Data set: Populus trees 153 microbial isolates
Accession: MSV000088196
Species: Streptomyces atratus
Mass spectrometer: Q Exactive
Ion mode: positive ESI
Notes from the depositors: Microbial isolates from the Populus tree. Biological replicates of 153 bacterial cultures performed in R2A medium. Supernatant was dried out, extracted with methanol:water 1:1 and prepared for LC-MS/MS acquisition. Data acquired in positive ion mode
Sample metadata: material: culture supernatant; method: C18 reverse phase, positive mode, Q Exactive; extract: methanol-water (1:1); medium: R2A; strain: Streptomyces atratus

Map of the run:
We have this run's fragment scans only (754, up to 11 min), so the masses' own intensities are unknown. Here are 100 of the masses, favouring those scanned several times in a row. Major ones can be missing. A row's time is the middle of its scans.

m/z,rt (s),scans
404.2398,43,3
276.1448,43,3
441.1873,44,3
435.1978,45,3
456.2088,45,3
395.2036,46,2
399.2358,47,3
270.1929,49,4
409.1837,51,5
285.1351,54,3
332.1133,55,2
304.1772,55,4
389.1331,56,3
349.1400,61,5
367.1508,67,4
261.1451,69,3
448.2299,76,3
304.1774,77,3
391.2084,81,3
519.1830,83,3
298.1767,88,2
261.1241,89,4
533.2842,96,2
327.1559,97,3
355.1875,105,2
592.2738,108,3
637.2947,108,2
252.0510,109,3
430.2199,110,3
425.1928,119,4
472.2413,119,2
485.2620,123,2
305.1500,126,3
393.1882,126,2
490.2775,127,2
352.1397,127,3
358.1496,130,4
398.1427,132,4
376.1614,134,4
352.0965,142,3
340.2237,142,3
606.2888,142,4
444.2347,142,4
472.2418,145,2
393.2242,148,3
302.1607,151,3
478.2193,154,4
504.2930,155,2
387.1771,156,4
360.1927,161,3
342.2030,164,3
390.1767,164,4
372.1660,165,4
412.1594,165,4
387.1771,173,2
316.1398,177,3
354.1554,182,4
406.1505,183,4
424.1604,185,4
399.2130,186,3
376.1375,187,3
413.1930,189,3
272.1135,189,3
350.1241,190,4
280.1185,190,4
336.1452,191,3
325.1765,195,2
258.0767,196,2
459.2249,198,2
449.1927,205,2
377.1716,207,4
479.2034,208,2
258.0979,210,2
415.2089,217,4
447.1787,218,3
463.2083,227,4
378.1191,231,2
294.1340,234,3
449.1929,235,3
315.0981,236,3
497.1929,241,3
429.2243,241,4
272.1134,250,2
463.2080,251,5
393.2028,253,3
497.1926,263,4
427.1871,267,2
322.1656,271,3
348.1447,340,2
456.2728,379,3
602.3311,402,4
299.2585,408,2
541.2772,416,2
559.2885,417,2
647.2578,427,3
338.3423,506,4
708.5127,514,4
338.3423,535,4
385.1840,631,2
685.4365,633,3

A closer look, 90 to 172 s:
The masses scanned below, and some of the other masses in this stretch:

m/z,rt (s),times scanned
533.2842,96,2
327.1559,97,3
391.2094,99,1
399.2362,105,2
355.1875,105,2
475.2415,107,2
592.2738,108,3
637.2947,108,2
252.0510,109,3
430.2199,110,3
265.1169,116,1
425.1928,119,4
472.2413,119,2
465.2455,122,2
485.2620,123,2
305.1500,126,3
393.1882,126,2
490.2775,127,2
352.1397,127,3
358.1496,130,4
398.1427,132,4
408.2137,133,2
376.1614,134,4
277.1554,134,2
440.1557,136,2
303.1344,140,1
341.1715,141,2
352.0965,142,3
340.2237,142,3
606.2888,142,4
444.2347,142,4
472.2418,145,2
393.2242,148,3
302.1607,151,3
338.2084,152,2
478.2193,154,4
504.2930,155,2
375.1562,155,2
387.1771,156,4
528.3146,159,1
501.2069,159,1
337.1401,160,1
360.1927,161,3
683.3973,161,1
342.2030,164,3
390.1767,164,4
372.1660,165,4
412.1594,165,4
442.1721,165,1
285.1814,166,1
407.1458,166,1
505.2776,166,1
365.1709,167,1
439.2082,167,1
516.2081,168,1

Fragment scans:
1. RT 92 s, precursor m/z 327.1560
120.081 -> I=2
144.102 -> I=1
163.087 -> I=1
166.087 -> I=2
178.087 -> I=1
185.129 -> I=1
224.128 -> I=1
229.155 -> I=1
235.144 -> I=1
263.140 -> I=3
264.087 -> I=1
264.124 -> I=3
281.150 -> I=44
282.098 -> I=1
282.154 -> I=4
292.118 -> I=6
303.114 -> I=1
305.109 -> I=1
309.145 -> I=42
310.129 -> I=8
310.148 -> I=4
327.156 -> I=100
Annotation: The ion is C15H23N2O6+.
Fragment ions: 166.087 = C9H12NO2+; 263.140 = C14H19N2O3+; 264.124 = C14H18NO4+; 281.150 = C14H21N2O4+; 292.118 = C15H18NO5+; 309.145 = C15H21N2O5+; 310.129 = C15H20NO6+; 327.156 = precursor

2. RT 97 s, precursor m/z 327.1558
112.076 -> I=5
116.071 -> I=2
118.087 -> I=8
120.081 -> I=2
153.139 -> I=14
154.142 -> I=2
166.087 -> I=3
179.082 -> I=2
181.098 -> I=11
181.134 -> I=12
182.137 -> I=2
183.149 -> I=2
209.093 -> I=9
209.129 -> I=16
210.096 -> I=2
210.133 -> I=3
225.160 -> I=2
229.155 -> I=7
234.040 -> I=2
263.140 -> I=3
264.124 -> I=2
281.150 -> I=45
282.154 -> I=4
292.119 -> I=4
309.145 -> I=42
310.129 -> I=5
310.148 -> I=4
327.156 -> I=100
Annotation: C15H23N2O6+; most likely C15H22N2O6 as [M+H]+. No structure assigned.
Fragment ions: 112.076 = C6H10NO+; 118.087 = C5H12NO2+; 153.139 = C9H17N2+; 166.087 = C9H12NO2+; 179.082 = C9H11N2O2+; 181.098 = C9H13N2O2+; 181.134 = C10H17N2O+; 209.093 = C10H13N2O3+; 209.129 = C11H17N2O2+; 229.155 = C11H21N2O3+; 263.140 = C14H19N2O3+; 264.124 = C14H18NO4+; 281.150 = C14H21N2O4+; 292.119 = C15H18NO5+; 309.145 = C15H21N2O5+; 310.129 = C15H20NO6+; 327.156 = precursor

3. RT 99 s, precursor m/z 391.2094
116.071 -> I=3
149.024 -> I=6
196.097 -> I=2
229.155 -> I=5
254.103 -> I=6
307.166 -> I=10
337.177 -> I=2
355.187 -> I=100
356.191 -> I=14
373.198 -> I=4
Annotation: C17H31N2O8+; most likely C17H30N2O8 as [M+H]+. No structure assigned.
Fragment ions: 149.024 = C8H5O3+; 229.155 = C11H21N2O3+; 307.166 = C16H23N2O4+; 355.187 = C17H27N2O6+; 373.198 = C17H29N2O7+
Candidates for C17H30N2O8 [M+H]+, with the chance of each: CC(C)CC(NC(=O)C1CCCN1CC(=O)C(O)C(O)C(O)CO)C(=O)O (in silico): 0.11; CCC(C)C(NC(=O)C1CCCN1CC(=O)C(O)C(O)C(O)CO)C(=O)O (in silico): 0.03; not listed: 0.86

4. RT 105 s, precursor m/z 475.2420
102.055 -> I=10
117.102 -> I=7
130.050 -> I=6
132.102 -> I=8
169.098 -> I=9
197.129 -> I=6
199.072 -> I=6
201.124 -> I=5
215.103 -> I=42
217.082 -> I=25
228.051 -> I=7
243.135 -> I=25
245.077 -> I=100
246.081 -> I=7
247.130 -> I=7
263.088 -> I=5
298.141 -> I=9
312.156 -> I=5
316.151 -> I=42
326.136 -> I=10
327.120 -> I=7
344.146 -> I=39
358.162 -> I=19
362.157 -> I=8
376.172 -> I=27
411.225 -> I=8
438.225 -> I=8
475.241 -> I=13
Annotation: C20H35N4O9+; most likely C20H34N4O9 as [M+H]+. No structure assigned. Class: Polypeptides.
Fragment ions: 102.055 = C4H8NO2+; 117.102 = C5H13N2O+; 130.050 = C5H8NO3+; 132.102 = C6H14NO2+; 169.098 = C8H13N2O2+; 197.129 = C10H17N2O2+; 199.072 = C8H11N2O4+; 201.124 = C9H17N2O3+; 215.103 = C9H15N2O4+; 217.082 = C8H13N2O5+; 228.051 = C9H10NO6+; 243.135 = C11H19N2O4+; 245.077 = C9H13N2O6+; 247.130 = C10H19N2O5+; 263.088 = C9H15N2O7+; 298.141 = C13H20N3O5+; 312.156 = C14H22N3O5+; 316.151 = C13H22N3O6+; 326.136 = C14H20N3O6+; 327.120 = C14H19N2O7+; 344.146 = C14H22N3O7+; 358.162 = C15H24N3O7+; 362.157 = C14H24N3O8+; 376.172 = C15H26N3O8+; 411.225 = C19H31N4O6+; 475.241 = precursor

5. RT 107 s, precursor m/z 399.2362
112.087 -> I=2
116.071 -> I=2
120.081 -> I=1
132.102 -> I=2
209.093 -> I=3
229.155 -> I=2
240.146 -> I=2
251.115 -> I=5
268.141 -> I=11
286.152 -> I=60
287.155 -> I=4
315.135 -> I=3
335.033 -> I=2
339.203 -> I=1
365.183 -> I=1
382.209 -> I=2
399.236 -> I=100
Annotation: C17H31N6O5+; most likely C17H30N6O5 as [M+H]+. No structure assigned.
Fragment ions: 209.093 = C10H13N2O3+; 240.146 = C10H18N5O2+; 251.115 = C11H15N4O3+; 268.141 = C11H18N5O3+; 286.152 = C11H20N5O4+; 399.236 = precursor

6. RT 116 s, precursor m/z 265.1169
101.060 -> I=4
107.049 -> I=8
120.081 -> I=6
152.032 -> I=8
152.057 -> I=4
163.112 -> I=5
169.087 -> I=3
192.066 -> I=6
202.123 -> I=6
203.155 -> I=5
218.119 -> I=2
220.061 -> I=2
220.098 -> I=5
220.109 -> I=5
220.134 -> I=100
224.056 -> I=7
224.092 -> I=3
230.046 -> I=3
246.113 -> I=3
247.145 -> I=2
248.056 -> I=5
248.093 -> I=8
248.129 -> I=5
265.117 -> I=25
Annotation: Tentative composition C11H18N2NaO4+. A better scan would help confirm this. Some main peaks are unassigned, so the spectrum may be mixed.

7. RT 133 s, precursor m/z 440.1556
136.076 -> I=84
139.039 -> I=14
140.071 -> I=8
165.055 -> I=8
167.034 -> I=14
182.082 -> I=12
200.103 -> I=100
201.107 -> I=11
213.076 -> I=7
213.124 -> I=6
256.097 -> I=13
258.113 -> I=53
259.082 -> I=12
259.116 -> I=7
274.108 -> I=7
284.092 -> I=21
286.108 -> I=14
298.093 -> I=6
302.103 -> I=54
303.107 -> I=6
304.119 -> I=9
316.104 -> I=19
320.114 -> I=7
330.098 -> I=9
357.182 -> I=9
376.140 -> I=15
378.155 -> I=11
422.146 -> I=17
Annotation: C20H26NO10+; most likely C20H25NO10 as [M+H]+. No structure assigned.
Fragment ions: 136.076 = C8H10NO+; 139.039 = C7H7O3+; 140.071 = C7H10NO2+; 165.055 = C9H9O3+; 167.034 = C8H7O4+; 182.082 = C9H12NO3+; 213.076 = C10H13O5+; 256.097 = C15H14NO3+; 258.113 = C15H16NO3+; 259.082 = C11H15O7+; 274.108 = C15H16NO4+; 286.108 = C16H16NO4+; 298.093 = C13H16NO7+; 302.103 = C16H16NO5+; 304.119 = C16H18NO5+; 316.104 = C13H18NO8+; 320.114 = C16H18NO6+; 330.098 = C17H16NO6+; 376.140 = C19H22NO7+; 378.155 = C19H24NO7+; 422.146 = C20H24NO9+

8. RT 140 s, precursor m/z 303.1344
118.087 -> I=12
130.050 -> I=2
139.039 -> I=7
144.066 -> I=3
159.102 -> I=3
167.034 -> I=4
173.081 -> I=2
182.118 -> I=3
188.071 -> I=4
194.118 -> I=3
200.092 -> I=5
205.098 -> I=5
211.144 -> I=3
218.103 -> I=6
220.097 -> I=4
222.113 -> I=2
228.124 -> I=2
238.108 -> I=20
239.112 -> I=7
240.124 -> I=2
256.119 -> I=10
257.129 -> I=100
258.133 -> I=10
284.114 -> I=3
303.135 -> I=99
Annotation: C16H19N2O4+; most likely C16H18N2O4 as [M+H]+. No structure assigned.
Fragment ions: 118.087 = C5H12NO2+; 139.039 = C7H7O3+; 167.034 = C8H7O4+; 188.071 = C11H10NO2+; 200.092 = C9H14NO4+; 205.098 = C11H13N2O2+; 220.097 = C12H14NO3+; 238.108 = C12H16NO4+; 257.129 = C15H17N2O2+; 303.135 = precursor

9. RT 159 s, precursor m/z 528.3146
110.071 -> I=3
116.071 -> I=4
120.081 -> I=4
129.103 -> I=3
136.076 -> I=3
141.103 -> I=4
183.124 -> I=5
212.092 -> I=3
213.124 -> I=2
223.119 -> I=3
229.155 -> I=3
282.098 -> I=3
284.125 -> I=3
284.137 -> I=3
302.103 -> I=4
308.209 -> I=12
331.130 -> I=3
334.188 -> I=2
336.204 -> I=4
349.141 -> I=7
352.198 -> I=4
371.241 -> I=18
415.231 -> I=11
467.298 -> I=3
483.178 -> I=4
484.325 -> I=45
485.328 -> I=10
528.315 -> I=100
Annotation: Precursor loses CO2 to 484.325. Low-mass fragments fit 141.103 C7H13N2O+, 136.076 C8H10NO+, 129.103 C6H13N2O+, 116.071 C5H10NO2+, 110.071 C5H8N3+. Formula: undetermined. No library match.

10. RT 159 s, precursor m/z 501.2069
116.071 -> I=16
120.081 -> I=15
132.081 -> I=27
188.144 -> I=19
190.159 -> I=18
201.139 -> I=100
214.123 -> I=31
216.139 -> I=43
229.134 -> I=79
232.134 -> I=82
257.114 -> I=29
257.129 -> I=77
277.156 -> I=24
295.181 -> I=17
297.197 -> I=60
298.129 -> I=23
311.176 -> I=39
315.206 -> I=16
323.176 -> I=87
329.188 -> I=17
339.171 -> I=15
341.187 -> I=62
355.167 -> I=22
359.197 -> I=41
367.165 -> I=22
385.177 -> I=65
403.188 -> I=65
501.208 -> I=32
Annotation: Low-mass fragments fit 132.081 C9H10N+, 116.071 C5H10NO2+. Candidate ion formulas, none certain: C22H33N2O11+ 0.14. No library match.

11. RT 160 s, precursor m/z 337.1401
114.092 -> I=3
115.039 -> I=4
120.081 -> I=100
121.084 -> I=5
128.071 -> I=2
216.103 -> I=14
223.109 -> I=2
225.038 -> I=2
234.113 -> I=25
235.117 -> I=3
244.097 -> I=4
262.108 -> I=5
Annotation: C16H21N2O6+; most likely C16H20N2O6 as [M+H]+. No structure assigned. Class: Carboxylic acids and derivatives.
Fragment ions: 115.039 = C5H7O3+; 216.103 = C13H14NO2+; 234.113 = C13H16NO3+; 244.097 = C14H14NO3+; 262.108 = C14H16NO4+
Candidates for C16H20N2O6 [M+H]+, with the chance of each: O=C(O)CCCC(=O)NC(Cc1ccccc1)C(=O)NCC(=O)O (in silico): 0.12; not listed: 0.88

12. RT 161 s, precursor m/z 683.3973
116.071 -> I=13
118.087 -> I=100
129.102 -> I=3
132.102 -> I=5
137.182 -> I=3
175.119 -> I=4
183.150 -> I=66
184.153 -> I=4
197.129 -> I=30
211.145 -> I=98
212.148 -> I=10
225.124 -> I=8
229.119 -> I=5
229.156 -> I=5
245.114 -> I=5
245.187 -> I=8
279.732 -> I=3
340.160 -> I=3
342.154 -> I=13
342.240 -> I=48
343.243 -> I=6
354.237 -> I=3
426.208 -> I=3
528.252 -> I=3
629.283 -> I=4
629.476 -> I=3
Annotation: Tentative composition C32H55N6O10+. Another ion of the same compound would help confirm this.
Fragment ions: 116.071 = C5H10NO2+; 118.087 = C5H12NO2+; 132.102 = C6H14NO2+; 183.150 = C10H19N2O+; 197.129 = C10H17N2O2+; 211.145 = C11H19N2O2+; 225.124 = C11H17N2O3+; 229.119 = C10H17N2O4+; 229.156 = C11H21N2O3+; 245.187 = C12H25N2O3+; 342.240 = C17H32N3O4+

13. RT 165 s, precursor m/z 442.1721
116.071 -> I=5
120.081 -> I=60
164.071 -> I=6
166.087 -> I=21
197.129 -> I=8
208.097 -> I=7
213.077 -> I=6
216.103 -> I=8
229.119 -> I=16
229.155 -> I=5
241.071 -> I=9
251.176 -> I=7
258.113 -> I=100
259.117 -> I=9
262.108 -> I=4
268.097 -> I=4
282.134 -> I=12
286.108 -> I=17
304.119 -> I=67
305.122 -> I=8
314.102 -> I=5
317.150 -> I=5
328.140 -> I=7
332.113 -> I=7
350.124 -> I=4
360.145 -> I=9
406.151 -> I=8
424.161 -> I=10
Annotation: Low-mass fragments fit 166.087 C9H12NO2+, 116.071 C5H10NO2+. Formula: undetermined. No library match.

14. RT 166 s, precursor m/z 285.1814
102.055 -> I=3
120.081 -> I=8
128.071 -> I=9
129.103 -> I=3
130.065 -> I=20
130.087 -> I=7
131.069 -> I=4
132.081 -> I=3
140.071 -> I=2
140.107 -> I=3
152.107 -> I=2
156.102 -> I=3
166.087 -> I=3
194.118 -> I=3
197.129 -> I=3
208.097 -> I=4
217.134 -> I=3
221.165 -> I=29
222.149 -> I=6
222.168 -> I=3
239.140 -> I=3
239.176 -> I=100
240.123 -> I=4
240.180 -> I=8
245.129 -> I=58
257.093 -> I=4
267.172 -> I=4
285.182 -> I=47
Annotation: C14H25N2O4+; most likely C14H24N2O4 as [M+H]+. No structure assigned. Class: Carboxylic acids and derivatives.
Fragment ions: 128.071 = C6H10NO2+; 130.065 = C9H8N+; 130.087 = C6H12NO2+; 208.097 = C11H14NO3+; 221.165 = C13H21N2O+; 222.149 = C13H20NO2+; 239.176 = C13H23N2O2+; 267.172 = C14H23N2O3+; 285.182 = precursor

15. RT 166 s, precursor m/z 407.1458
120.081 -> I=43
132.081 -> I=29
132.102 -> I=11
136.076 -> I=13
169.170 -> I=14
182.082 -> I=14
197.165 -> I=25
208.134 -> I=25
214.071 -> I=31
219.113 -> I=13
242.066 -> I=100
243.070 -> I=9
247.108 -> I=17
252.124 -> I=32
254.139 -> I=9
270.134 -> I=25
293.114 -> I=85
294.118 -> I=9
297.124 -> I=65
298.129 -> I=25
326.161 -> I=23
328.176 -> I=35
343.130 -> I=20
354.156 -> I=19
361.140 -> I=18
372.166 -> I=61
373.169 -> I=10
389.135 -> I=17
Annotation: C19H23N2O8+; most likely C19H22N2O8 as [M+H]+. No structure assigned.
Fragment ions: 132.081 = C9H10N+; 132.102 = C6H14NO2+; 136.076 = C8H10NO+; 182.082 = C9H12NO3+; 208.134 = C12H18NO2+; 214.071 = C9H12NO5+; 219.113 = C12H15N2O2+; 242.066 = C10H12NO6+; 247.108 = C13H15N2O3+; 252.124 = C13H18NO4+; 254.139 = C13H20NO4+; 270.134 = C13H20NO5+; 293.114 = C14H17N2O5+; 297.124 = C17H17N2O3+; 343.130 = C18H19N2O5+; 361.140 = C18H21N2O6+; 389.135 = C19H21N2O7+

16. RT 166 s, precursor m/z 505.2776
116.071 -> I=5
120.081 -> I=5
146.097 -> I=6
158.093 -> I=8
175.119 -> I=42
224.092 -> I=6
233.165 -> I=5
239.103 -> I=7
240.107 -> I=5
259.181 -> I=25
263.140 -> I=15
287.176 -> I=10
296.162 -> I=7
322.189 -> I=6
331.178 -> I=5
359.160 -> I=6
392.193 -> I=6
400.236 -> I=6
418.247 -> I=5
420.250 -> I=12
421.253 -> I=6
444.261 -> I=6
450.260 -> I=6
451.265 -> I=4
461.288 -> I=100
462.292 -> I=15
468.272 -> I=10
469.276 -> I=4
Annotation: C24H37N6O6+; most likely C24H36N6O6 as [M+H]+. No structure assigned.
Fragment ions: 116.071 = C5H10NO2+; 146.097 = C10H12N+; 158.093 = C6H12N3O2+; 175.119 = C6H15N4O2+; 224.092 = C11H14NO4+; 233.165 = C14H21N2O+; 259.181 = C16H23N2O+; 263.140 = C14H19N2O3+; 287.176 = C17H23N2O2+; 296.162 = C14H22N3O4+; 359.160 = C19H23N2O5+; 392.193 = C18H26N5O5+; 420.250 = C22H34N3O5+; 444.261 = C23H34N5O4+; 450.260 = C23H36N3O6+; 461.288 = C23H37N6O4+

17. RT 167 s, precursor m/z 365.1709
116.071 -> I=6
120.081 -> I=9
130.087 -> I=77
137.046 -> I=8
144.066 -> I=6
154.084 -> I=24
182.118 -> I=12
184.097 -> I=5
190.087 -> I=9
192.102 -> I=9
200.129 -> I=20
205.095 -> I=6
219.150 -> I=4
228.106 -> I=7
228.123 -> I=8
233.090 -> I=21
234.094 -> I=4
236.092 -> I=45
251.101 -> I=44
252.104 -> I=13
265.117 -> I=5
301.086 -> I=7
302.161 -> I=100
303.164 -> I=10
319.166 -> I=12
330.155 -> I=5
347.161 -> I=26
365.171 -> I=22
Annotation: C18H25N2O6+; most likely C18H24N2O6 as [M+H]+. No structure assigned.
Fragment ions: 116.071 = C5H10NO2+; 130.087 = C6H12NO2+; 144.066 = C6H10NO3+; 182.118 = C10H16NO2+; 184.097 = C9H14NO3+; 190.087 = C11H12NO2+; 192.102 = C11H14NO2+; 200.129 = C10H18NO3+; 219.150 = C13H19N2O+; 228.123 = C11H18NO4+; 236.092 = C12H14NO4+; 319.166 = C17H23N2O4+; 347.161 = C18H23N2O5+; 365.171 = precursor

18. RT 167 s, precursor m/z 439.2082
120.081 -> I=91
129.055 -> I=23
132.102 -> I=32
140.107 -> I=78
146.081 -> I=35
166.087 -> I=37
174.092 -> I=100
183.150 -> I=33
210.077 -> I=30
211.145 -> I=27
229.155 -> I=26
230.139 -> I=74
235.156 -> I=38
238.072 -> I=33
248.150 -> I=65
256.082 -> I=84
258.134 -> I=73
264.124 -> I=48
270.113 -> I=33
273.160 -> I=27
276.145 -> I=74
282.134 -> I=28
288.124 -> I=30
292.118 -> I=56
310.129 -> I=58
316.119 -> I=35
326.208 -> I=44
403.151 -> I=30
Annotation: Low-mass fragments fit 166.087 C9H12NO2+, 146.081 C6H12NO3+, 140.107 C8H14NO+, 132.102 C6H14NO2+, 129.055 C6H9O3+. Formula: undetermined. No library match.

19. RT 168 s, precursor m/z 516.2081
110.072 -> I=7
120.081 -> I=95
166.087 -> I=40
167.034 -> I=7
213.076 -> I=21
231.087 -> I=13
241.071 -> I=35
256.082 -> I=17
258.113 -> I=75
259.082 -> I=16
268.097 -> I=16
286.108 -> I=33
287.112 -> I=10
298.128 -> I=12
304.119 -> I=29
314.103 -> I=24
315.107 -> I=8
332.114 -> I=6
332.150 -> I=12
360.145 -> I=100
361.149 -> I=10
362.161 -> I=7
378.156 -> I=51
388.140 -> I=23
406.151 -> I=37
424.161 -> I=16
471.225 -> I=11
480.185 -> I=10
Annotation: C23H34NO12+; most likely C23H33NO12 as [M+H]+. No structure assigned. Class: Carboxylic acids and derivatives.
Fragment ions: 166.087 = C9H12NO2+; 167.034 = C8H7O4+; 213.076 = C10H13O5+; 231.087 = C10H15O6+; 241.071 = C11H13O6+; 256.082 = C11H14NO6+; 258.113 = C15H16NO3+; 259.082 = C11H15O7+; 268.097 = C16H14NO3+; 298.128 = C14H20NO6+; 304.119 = C16H18NO5+; 332.150 = C18H22NO5+; 362.161 = C19H24NO6+; 378.156 = C19H24NO7+; 388.140 = C20H22NO7+; 406.151 = C20H24NO8+; 424.161 = C20H26NO9+; 480.185 = C23H30NO10+

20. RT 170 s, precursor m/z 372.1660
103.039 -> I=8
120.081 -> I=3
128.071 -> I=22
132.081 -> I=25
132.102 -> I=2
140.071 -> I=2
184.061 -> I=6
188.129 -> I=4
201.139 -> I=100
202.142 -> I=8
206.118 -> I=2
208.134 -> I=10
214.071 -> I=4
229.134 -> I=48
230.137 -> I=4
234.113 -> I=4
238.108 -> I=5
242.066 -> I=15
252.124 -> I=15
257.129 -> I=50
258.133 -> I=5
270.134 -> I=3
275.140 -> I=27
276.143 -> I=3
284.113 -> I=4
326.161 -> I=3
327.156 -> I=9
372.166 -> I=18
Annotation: The ion is C17H26NO8+. A better scan would help confirm this. Some main peaks are unassigned, so the spectrum may be mixed.

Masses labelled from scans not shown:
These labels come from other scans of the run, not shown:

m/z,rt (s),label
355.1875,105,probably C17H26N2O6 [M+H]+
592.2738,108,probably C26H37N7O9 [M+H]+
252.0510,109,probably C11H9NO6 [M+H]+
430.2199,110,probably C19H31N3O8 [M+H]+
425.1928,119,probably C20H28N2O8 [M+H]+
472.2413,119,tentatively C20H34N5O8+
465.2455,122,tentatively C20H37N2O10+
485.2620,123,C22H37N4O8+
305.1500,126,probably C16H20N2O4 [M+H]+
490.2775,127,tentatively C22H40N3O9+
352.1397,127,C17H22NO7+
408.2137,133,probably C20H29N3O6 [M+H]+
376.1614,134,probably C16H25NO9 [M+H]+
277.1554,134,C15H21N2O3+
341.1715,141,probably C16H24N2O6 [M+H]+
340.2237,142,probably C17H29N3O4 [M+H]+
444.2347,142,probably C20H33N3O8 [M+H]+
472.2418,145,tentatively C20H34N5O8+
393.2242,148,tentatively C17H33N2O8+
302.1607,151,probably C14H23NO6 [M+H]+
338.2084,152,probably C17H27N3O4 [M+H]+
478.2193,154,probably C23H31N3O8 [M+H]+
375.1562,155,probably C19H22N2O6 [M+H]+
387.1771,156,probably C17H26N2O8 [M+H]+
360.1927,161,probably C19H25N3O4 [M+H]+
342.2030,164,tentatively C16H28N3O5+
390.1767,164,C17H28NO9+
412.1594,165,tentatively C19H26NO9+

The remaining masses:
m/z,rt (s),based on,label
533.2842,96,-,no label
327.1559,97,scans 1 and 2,probably C15H22N2O6 [M+H]+
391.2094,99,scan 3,probably C17H30N2O8 [M+H]+
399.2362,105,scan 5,probably C17H30N6O5 [M+H]+
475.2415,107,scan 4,probably C20H34N4O9 [M+H]+
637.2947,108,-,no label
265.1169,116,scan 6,tentatively C11H18N2NaO4+ (the spectrum may be mixed)
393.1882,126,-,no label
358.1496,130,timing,probably [M+H-H2O]+ of the molecule that gives 376.1614 (C16H25NO9)
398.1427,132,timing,probably [M+Na]+ of the molecule that gives 376.1614 (C16H25NO9)
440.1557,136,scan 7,probably C20H25NO10 [M+H]+
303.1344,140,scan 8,probably C16H18N2O4 [M+H]+
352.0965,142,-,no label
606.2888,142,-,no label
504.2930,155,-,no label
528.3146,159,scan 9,no label
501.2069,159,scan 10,no label
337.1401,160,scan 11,probably C16H20N2O6 [M+H]+
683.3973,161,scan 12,tentatively C32H55N6O10+
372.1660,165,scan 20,probably C17H26NO8+ (the spectrum may be mixed)
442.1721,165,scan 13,no label
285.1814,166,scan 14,probably C14H24N2O4 [M+H]+
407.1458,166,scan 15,probably C19H22N2O8 [M+H]+
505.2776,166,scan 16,probably C24H36N6O6 [M+H]+
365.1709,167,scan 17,probably C18H24N2O6 [M+H]+
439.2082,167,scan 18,no label
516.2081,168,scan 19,probably C23H33NO12 [M+H]+

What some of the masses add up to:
- At 134 s, 3 masses probably come from one molecule, C16H25NO9: 376.1614 [M+H]+, 398.1427 [M+Na]+ and 358.1496 [M+H-H2O]+.